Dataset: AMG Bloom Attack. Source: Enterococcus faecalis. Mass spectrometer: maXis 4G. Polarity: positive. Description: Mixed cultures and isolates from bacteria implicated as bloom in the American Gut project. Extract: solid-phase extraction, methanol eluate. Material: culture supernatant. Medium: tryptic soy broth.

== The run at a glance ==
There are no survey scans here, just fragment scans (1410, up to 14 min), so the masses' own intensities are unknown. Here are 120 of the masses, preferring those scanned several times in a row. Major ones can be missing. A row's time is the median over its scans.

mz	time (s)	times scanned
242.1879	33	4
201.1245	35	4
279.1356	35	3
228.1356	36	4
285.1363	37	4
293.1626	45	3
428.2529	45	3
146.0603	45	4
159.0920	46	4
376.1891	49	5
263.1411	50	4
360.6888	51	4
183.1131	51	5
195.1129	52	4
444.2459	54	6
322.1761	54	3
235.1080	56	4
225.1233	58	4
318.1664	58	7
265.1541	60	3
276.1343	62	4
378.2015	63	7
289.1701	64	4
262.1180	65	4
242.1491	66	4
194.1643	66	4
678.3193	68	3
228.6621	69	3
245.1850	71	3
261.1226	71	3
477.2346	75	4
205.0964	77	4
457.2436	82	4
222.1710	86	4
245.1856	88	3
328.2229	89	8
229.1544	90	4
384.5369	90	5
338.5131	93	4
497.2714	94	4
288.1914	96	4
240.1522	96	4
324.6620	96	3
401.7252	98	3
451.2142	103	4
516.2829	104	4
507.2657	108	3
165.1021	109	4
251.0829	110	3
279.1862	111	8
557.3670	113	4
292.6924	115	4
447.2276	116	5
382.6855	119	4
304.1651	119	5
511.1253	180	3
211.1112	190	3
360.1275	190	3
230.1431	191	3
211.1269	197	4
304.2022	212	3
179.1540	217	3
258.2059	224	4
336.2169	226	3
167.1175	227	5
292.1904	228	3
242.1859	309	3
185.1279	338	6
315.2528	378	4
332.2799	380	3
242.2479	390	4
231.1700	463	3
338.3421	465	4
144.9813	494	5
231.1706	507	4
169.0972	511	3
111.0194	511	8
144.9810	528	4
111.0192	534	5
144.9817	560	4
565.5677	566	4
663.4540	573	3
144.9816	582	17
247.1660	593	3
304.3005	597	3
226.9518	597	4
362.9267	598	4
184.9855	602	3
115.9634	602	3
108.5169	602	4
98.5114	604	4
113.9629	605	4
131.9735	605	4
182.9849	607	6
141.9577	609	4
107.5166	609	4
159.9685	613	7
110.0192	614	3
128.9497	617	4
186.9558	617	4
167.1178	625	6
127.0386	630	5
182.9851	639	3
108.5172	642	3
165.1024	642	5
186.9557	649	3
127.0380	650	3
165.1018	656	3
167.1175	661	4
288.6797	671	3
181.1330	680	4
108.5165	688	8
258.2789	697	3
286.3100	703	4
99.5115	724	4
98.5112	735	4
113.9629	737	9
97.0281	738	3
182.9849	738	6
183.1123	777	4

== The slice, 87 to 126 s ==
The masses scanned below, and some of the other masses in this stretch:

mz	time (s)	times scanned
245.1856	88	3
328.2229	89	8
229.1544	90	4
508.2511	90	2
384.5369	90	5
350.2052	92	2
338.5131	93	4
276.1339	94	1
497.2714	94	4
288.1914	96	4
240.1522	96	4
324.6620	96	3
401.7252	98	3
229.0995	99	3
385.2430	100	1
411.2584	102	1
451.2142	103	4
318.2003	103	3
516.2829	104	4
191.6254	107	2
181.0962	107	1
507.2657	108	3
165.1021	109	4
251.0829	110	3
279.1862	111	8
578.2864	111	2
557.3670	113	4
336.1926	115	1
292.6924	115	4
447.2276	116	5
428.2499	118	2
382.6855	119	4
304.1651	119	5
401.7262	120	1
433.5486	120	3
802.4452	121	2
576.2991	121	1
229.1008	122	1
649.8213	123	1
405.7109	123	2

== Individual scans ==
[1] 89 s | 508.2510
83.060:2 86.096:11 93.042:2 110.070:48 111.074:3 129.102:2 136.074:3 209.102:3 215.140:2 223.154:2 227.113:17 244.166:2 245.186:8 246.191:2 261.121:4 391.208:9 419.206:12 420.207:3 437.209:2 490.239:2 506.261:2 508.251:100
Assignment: C22H34N7O7+; most likely C22H33N7O7 as [M+H]+. No structure assigned. Likely class: Polypeptides.
Peaks:
- 83.060 C4H7N2+
- 86.096 C5H12N+
- 110.070 C5H8N3+
- 129.102 C6H13N2O+
- 215.140 C10H19N2O3+
- 244.166 C11H22N3O3+
- 245.186 C12H25N2O3+
- 391.208 C18H27N6O4+ loss of C4H7NO3
- 437.209 C19H29N6O6+ loss of C3H5NO
- 490.239 C22H32N7O6+ loss of H2O
- 508.251 C22H34N7O7+ precursor
Possible structures for C22H33N7O7 [M+H]+ (probability):
- CCC(C)C(NC(=O)CNC(=O)C1CCC(=O)N1)C(=O)NC(Cc1cnc[nH]1)C(=O)NC(C)C(=O)O (in silico) 0.21
- something else 0.79

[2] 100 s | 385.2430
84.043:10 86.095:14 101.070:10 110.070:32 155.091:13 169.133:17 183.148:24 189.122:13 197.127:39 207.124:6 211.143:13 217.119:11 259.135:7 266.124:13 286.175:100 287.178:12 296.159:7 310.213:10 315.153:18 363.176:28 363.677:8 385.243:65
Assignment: C18H33N4O5+; most likely C18H32N4O5 as [M+H]+. No structure assigned. Likely class: Polypeptides.
Peaks:
- 86.095 C5H12N+
- 101.070 C4H9N2O+
- 110.070 C5H8N3+
- 155.091 C6H11N4O+
- 169.133 C9H17N2O+
- 183.148 C10H19N2O+
- 189.122 C8H17N2O3+ loss of C10H16N2O2
- 197.127 C10H17N2O2+ loss of C8H16N2O3
- 211.143 C11H19N2O2+ loss of C7H14N2O3
- 217.119 C9H17N2O4+ loss of C9H16N2O
- 259.135 C16H19O3+
- 286.175 C13H24N3O4+ loss of C5H9NO
- 296.159 C14H22N3O4+ loss of C4H11NO
- 310.213 C16H28N3O3+ loss of C2H5NO2
- 385.243 C18H33N4O5+ precursor
Possible structures for C18H32N4O5 [M+H]+ (probability):
- CC(C)CC(NC(=O)C1CCCN1C(=O)C(N)C(C)C)C(=O)NCC(=O)O (in silico) 0.15
- CCC(C)C(NC(=O)C1CCCN1C(=O)C(N)C(C)C)C(=O)NCC(=O)O (in silico) 0.04
- something else 0.81

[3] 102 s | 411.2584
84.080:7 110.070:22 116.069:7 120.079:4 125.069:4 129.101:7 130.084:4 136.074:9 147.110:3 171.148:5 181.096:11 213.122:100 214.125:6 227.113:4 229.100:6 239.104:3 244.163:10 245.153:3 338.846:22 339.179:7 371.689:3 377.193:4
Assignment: C20H35N4O5+; most likely C20H34N4O5 as [M+H]+. No structure assigned. Likely class: Polypeptides.
Peaks:
- 84.080 C5H10N+
- 110.070 C5H8N3+
- 120.079 C8H10N+
- 129.101 C6H13N2O+
- 171.148 C9H19N2O+
- 181.096 C9H13N2O2+
- 213.122 C10H17N2O3+ loss of C10H18N2O2
- 227.113 C9H15N4O3+ loss of C11H20O2
- 244.163 C11H22N3O3+ loss of C9H13NO2
Possible structures for C20H34N4O5 [M+H]+ (probability):
- CC(C)C(N)C(=O)NC(C(=O)N1CCCC1C(=O)N1CCCC1C(=O)O)C(C)C 0.20
- something else 0.80

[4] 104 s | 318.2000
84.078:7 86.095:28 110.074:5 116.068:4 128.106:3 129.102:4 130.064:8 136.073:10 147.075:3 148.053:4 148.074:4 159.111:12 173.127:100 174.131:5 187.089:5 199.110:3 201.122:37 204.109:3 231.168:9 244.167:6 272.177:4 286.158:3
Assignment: C14H28N3O5+; most likely C14H27N3O5 as [M+H]+. No structure assigned. Likely class: Carboxylic acids and derivatives.
Peaks:
- 86.095 C5H12N+
- 130.064 C9H8N+
- 159.111 C7H15N2O2+ loss of C7H13NO3
- 173.127 C8H17N2O2+ loss of C6H11NO3
- 201.122 C9H17N2O3+ loss of C5H11NO2
- 231.168 C11H23N2O3+ loss of C3H5NO2
Possible structures for C14H27N3O5 [M+H]+ (probability):
- Ser-Leu-Val, CC(C)CC(NC(=O)C(N)CO)C(=O)NC(C(=O)O)C(C)C 0.19
- Ser-Ile-Val, CCC(C)C(NC(=O)C(N)CO)C(=O)NC(C(=O)O)C(C)C 0.11
- something else 0.70

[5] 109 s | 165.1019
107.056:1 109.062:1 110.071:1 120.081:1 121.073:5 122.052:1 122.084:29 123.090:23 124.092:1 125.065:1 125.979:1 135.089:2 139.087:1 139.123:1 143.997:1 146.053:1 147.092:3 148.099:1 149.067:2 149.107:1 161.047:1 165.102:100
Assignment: C9H13N2O+; most likely C9H12N2O as [M+H]+. No structure assigned. Likely class: Diazines.
Peaks:
- 123.090 C7H11N2+ loss of C2H2O
- 147.092 C9H11N2+ loss of H2O
- 165.102 C9H13N2O+ precursor

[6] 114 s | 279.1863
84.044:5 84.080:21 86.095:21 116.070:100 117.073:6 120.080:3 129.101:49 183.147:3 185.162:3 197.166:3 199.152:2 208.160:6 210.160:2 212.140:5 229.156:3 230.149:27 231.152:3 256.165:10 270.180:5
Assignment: Low-mass fragments fit 116.070 C5H10NO2+, 86.095 C5H12N+, 84.080 C5H10N+.

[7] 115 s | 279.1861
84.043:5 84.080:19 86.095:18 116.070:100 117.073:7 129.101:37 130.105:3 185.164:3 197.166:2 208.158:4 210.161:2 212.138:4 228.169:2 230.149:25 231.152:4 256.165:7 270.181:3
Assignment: Low-mass fragments fit 116.070 C5H10NO2+, 86.095 C5H12N+, 84.080 C5H10N+.

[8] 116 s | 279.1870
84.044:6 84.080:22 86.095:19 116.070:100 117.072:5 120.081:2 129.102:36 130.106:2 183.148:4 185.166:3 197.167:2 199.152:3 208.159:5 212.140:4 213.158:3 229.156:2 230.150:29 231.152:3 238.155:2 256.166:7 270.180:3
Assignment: Low-mass fragments fit 116.070 C5H10NO2+, 86.095 C5H12N+, 84.080 C5H10N+.

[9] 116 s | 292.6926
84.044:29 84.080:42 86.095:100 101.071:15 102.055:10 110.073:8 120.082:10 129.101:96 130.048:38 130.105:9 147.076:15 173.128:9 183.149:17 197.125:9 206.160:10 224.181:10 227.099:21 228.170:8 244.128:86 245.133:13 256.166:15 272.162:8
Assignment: Low-mass fragments fit 86.095 C5H12N+, 84.080 C5H10N+.

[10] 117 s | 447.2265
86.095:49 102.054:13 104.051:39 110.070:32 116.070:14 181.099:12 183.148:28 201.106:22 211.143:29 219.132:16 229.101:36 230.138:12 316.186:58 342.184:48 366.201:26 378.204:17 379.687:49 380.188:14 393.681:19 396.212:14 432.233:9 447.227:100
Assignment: C19H35N4O6S+; most likely C19H34N4O6S as [M+H]+. No structure assigned.
Peaks:
- 86.095 C5H12N+
- 102.054 C4H8NO2+
- 104.051 C4H10NS+
- 110.070 C5H8N3+
- 116.070 C5H10NO2+
- 183.148 C10H19N2O+
- 201.106 C9H17N2OS+
- 211.143 C11H19N2O2+
- 219.132 C9H19N2O4+
- 230.138 C11H20NO4+
- 342.184 C16H28N3O3S+ loss of C3H7NO3
- 447.227 C19H35N4O6S+ precursor
Possible structures for C19H34N4O6S [M+H]+ (probability):
- CSCCC(N)C(=O)N1CCCC1C(=O)NC(CC(C)C)C(=O)NC(CO)C(=O)O (in silico) 0.08
- CCC(C)C(NC(=O)C1CCCN1C(=O)C(N)CCSC)C(=O)NC(CO)C(=O)O (in silico) 0.07
- something else 0.85

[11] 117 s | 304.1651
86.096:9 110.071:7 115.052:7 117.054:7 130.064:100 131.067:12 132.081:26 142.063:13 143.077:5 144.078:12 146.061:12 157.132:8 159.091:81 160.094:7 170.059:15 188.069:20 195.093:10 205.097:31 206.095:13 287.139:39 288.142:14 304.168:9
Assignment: Tentatively tryptophylvaline, CC(C)C(NC(=O)C(N)Cc1c[nH]c2ccccc12)C(=O)O or a related isomer (C16H21N3O3, [M+H]+). Likely class: Carboxylic acids and derivatives.
Peaks:
- 86.096 C5H12N+
- 110.071 C5H8N3+ loss of C11H14O3
- 117.054 C5H9O3+ loss of C11H13N3
- 130.064 C9H8N+ loss of C7H14N2O3
- 132.081 C9H10N+ loss of C7H12N2O3
- 146.061 C9H8NO+ loss of C7H14N2O2
- 157.132 C8H17N2O+ loss of C8H5NO2
- 159.091 C10H11N2+ loss of C6H11NO3
- 170.059 C11H8NO+ loss of C5H14N2O2
- 188.069 C11H10NO2+ loss of C5H12N2O
- 195.093 C13H11N2+
- 205.097 C11H13N2O2+ loss of C5H9NO
- 206.095 C15H12N+
- 287.139 C16H19N2O3+ loss of NH3
- 304.168 C16H22N3O3+ precursor

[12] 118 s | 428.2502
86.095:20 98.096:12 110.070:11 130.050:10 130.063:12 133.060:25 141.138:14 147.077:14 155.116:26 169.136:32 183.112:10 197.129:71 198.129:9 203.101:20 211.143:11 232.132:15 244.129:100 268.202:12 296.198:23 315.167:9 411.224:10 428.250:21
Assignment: C19H34N5O6+; most likely C19H33N5O6 as [M+H]+. No structure assigned.
Peaks:
- 86.095 C5H12N+
- 98.096 C6H12N+
- 110.070 C5H8N3+
- 130.050 C5H8NO3+
- 130.063 C9H8N+
- 133.060 C4H9N2O3+
- 141.138 C8H17N2+
- 147.077 C5H11N2O3+
- 183.112 C9H15N2O2+
- 197.129 C10H17N2O2+
- 198.129 C14H16N+
- 203.101 C8H15N2O4+
- 211.143 C11H19N2O2+
- 232.132 C14H18NO2+ loss of C5H16N4O4
- 244.129 C10H18N3O4+ loss of C9H16N2O2
- 268.202 C14H26N3O2+ loss of C5H8N2O4
- 411.224 C19H31N4O6+ loss of NH3
- 428.250 C19H34N5O6+ precursor

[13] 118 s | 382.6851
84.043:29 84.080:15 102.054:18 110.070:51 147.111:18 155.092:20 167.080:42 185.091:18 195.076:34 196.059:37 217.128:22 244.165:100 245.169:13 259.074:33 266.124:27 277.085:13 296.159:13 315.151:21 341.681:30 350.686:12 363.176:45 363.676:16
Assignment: Low-mass fragments fit 147.111 C6H15N2O2+, 102.054 C4H8NO2+, 84.080 C5H10N+.

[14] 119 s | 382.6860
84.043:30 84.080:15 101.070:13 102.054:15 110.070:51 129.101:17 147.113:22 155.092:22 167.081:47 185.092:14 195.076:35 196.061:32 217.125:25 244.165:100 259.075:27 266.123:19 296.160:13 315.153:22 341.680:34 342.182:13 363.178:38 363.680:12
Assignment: Low-mass fragments fit 102.054 C4H8NO2+, 101.070 C4H9N2O+, 84.080 C5H10N+.

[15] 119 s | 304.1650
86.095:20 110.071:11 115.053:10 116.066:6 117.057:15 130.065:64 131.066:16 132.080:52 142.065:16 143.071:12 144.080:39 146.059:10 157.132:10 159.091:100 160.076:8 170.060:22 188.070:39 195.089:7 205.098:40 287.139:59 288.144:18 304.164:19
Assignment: Tentatively tryptophylvaline, CC(C)C(NC(=O)C(N)Cc1c[nH]c2ccccc12)C(=O)O or a related isomer (C16H21N3O3, [M+H]+). Likely class: Carboxylic acids and derivatives.
Peaks:
- 86.095 C5H12N+
- 110.071 C5H8N3+ loss of C11H14O3
- 115.053 C9H7+ loss of C7H15N3O3
- 130.065 C9H8N+ loss of C7H14N2O3
- 132.080 C9H10N+ loss of C7H12N2O3
- 142.065 C10H8N+ loss of C6H14N2O3
- 143.071 C7H11O3+ loss of C9H11N3
- 144.080 C10H10N+ loss of C6H12N2O3
- 146.059 C9H8NO+ loss of C7H14N2O2
- 157.132 C8H17N2O+ loss of C8H5NO2
- 159.091 C10H11N2+ loss of C6H11NO3
- 160.076 C10H10NO+ loss of C6H12N2O2
- 170.060 C11H8NO+ loss of C5H14N2O2
- 188.070 C11H10NO2+ loss of C5H12N2O
- 205.098 C11H13N2O2+ loss of C5H9NO
- 287.139 C16H19N2O3+ loss of NH3
- 304.164 C16H22N3O3+ precursor

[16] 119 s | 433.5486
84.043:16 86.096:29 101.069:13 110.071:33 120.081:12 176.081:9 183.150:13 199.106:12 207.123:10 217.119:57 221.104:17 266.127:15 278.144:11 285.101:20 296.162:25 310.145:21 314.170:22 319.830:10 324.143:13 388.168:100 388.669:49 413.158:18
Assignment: Low-mass fragments fit 101.069 C4H9N2O+, 86.096 C5H12N+.

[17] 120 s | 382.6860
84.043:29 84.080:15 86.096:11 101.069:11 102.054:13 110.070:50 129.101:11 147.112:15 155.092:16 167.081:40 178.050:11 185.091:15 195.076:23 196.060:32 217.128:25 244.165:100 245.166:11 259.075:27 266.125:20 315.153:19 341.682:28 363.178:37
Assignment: Low-mass fragments fit 102.054 C4H8NO2+, 101.069 C4H9N2O+, 86.096 C5H12N+, 84.080 C5H10N+.

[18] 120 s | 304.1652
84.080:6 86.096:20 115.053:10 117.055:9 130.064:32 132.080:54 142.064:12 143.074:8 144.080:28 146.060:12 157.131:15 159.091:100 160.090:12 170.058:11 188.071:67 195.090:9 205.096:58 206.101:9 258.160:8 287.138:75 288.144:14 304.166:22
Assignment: Tentatively tryptophylvaline, CC(C)C(NC(=O)C(N)Cc1c[nH]c2ccccc12)C(=O)O or a related isomer (C16H21N3O3, [M+H]+). Likely class: Carboxylic acids and derivatives.
Peaks:
- 84.080 C5H10N+
- 86.096 C5H12N+
- 115.053 C9H7+ loss of C7H15N3O3
- 117.055 C5H9O3+ loss of C11H13N3
- 130.064 C9H8N+ loss of C7H14N2O3
- 132.080 C9H10N+ loss of C7H12N2O3
- 142.064 C10H8N+ loss of C6H14N2O3
- 144.080 C10H10N+ loss of C6H12N2O3
- 146.060 C9H8NO+ loss of C7H14N2O2
- 159.091 C10H11N2+ loss of C6H11NO3
- 170.058 C11H8NO+ loss of C5H14N2O2
- 188.071 C11H10NO2+ loss of C5H12N2O
- 195.090 C13H11N2+
- 205.096 C11H13N2O2+ loss of C5H9NO
- 258.160 C15H20N3O+ loss of CH2O2
- 287.138 C16H19N2O3+ loss of NH3
- 304.166 C16H22N3O3+ precursor

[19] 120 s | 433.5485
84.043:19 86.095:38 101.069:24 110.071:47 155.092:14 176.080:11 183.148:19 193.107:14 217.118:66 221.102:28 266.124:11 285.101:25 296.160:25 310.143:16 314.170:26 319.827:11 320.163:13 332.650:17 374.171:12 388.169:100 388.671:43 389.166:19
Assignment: Low-mass fragments fit 101.069 C4H9N2O+, 86.095 C5H12N+.

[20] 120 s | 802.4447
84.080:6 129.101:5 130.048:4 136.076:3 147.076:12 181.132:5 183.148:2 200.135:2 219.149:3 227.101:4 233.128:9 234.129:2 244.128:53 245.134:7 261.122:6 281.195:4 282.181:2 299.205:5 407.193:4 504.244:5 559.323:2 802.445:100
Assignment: Tentatively CC(NC(=O)C(N)CCCCN)C(=O)NC(C(=O)N1CCCC1C(=O)NC(Cc1ccc(O)cc1)C(=O)N1CCCC1C(=O)NC(CCC(N)=O)C(=O)O)C(C)C or a related isomer (C38H59N9O10, [M+H]+). Likely class: Carboxylic acids and derivatives.
Peaks:
- 84.080 C5H10N+
- 129.101 C6H13N2O+
- 136.076 C8H10NO+
- 147.076 C5H11N2O3+
- 219.149 C13H19N2O+
- 233.128 C13H17N2O2+
- 802.445 C38H60N9O10+ precursor

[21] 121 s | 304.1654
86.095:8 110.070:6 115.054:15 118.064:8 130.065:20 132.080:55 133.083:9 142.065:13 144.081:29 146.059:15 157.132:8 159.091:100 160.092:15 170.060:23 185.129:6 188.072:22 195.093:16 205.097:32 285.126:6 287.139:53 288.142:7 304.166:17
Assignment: Tentatively tryptophylvaline, CC(C)C(NC(=O)C(N)Cc1c[nH]c2ccccc12)C(=O)O or a related isomer (C16H21N3O3, [M+H]+). Likely class: Carboxylic acids and derivatives.
Peaks:
- 86.095 C5H12N+
- 110.070 C5H8N3+ loss of C11H14O3
- 115.054 C9H7+ loss of C7H15N3O3
- 118.064 C8H8N+ loss of C8H14N2O3
- 130.065 C9H8N+ loss of C7H14N2O3
- 132.080 C9H10N+ loss of C7H12N2O3
- 142.065 C10H8N+ loss of C6H14N2O3
- 144.081 C10H10N+ loss of C6H12N2O3
- 146.059 C9H8NO+ loss of C7H14N2O2
- 157.132 C8H17N2O+ loss of C8H5NO2
- 159.091 C10H11N2+ loss of C6H11NO3
- 170.060 C11H8NO+ loss of C5H14N2O2
- 185.129 C9H17N2O2+ loss of C7H5NO
- 188.072 C11H10NO2+ loss of C5H12N2O
- 195.093 C13H11N2+
- 205.097 C11H13N2O2+ loss of C5H9NO
- 287.139 C16H19N2O3+ loss of NH3
- 304.166 C16H22N3O3+ precursor

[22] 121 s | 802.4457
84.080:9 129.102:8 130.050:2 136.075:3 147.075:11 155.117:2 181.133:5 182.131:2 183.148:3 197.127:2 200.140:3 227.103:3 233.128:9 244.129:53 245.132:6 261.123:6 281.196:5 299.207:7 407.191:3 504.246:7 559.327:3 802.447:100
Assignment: Tentatively CC(NC(=O)C(N)CCCCN)C(=O)NC(C(=O)N1CCCC1C(=O)NC(Cc1ccc(O)cc1)C(=O)N1CCCC1C(=O)NC(CCC(N)=O)C(=O)O)C(C)C or a related isomer (C38H59N9O10, [M+H]+). Likely class: Carboxylic acids and derivatives.
Peaks:
- 84.080 C5H10N+
- 129.102 C6H13N2O+
- 130.050 C5H8NO3+
- 136.075 C8H10NO+
- 147.075 C5H11N2O3+
- 155.117 C8H15N2O+
- 181.133 C10H17N2O+
- 183.148 C10H19N2O+
- 233.128 C13H17N2O2+
- 299.207 C14H27N4O3+
- 802.447 C38H60N9O10+ precursor

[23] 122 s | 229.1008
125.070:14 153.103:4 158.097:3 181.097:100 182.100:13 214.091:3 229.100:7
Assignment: Tentatively cyclo(methionylpropyl), CSCCC1NC(=O)C2CCCN2C1=O or a related isomer (C10H16N2O2S, [M+H]+).
Peaks:
- 125.070 C6H9N2O+ loss of C4H8OS
- 181.097 C9H13N2O2+ loss of CH4S
- 229.100 C10H17N2O2S+ precursor

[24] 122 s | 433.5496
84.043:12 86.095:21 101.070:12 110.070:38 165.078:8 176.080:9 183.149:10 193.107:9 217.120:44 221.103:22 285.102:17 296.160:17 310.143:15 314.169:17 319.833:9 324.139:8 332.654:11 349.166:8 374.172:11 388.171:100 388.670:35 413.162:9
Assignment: Low-mass fragments fit 101.070 C4H9N2O+, 86.095 C5H12N+.

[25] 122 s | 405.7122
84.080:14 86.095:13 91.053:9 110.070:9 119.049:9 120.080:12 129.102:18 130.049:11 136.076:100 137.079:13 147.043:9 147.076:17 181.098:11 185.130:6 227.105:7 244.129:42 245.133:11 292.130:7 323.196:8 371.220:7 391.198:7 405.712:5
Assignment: Low-mass fragments fit 86.095 C5H12N+, 84.080 C5H10N+.

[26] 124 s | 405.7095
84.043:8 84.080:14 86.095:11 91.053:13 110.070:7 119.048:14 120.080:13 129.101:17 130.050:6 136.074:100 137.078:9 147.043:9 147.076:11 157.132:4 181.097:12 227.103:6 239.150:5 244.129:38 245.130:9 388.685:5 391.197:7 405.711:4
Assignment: Low-mass fragments fit 86.095 C5H12N+, 84.080 C5H10N+.

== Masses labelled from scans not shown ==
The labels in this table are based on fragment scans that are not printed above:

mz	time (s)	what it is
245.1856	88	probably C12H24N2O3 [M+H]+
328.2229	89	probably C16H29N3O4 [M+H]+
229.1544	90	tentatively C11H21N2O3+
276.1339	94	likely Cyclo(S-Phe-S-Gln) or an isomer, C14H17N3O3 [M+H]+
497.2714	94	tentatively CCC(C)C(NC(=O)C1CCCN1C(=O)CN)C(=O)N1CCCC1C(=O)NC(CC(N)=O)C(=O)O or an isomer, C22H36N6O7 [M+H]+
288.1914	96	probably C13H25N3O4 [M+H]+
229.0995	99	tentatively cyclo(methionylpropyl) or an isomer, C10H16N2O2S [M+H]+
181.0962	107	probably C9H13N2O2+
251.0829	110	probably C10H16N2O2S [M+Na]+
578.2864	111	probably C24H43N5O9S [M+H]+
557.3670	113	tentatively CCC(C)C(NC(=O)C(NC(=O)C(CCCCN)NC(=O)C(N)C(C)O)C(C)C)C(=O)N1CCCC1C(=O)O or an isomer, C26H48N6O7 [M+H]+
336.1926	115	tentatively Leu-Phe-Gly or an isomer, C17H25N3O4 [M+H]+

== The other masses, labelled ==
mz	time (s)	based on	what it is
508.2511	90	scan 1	probably C22H33N7O7 [M+H]+
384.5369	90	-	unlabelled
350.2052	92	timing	probably [M+Na]+ of the molecule that gives 328.2229 (C16H29N3O4)
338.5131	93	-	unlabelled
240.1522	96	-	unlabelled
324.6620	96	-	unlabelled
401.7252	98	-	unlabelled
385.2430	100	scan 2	probably C18H32N4O5 [M+H]+
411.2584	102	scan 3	probably C20H34N4O5 [M+H]+
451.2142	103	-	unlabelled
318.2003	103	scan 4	probably C14H27N3O5 [M+H]+
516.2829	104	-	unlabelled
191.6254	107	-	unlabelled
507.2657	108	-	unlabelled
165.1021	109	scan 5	probably C9H12N2O [M+H]+
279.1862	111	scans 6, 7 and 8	unlabelled
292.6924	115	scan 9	unlabelled
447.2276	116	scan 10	probably C19H34N4O6S [M+H]+
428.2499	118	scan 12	probably C19H33N5O6 [M+H]+
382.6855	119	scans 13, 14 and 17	unlabelled
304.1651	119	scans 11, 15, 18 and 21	tentatively tryptophylvaline or an isomer, C16H21N3O3 [M+H]+
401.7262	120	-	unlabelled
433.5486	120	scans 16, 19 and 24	unlabelled
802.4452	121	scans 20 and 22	tentatively CC(NC(=O)C(N)CCCCN)C(=O)NC(C(=O)N1CCCC1C(=O)NC(Cc1ccc(O)cc1)C(=O)N1CCCC1C(=O)NC(CCC(N)=O)C(=O)O)C(C)C or an isomer, C38H59N9O10 [M+H]+
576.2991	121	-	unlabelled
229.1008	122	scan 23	tentatively cyclo(methionylpropyl) or an isomer, C10H16N2O2S [M+H]+
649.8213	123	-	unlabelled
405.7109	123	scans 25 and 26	unlabelled

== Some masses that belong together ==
- At 89 s, 2 masses probably come from one molecule, C16H29N3O4: 328.2229 [M+H]+ and 350.2052 [M+Na]+.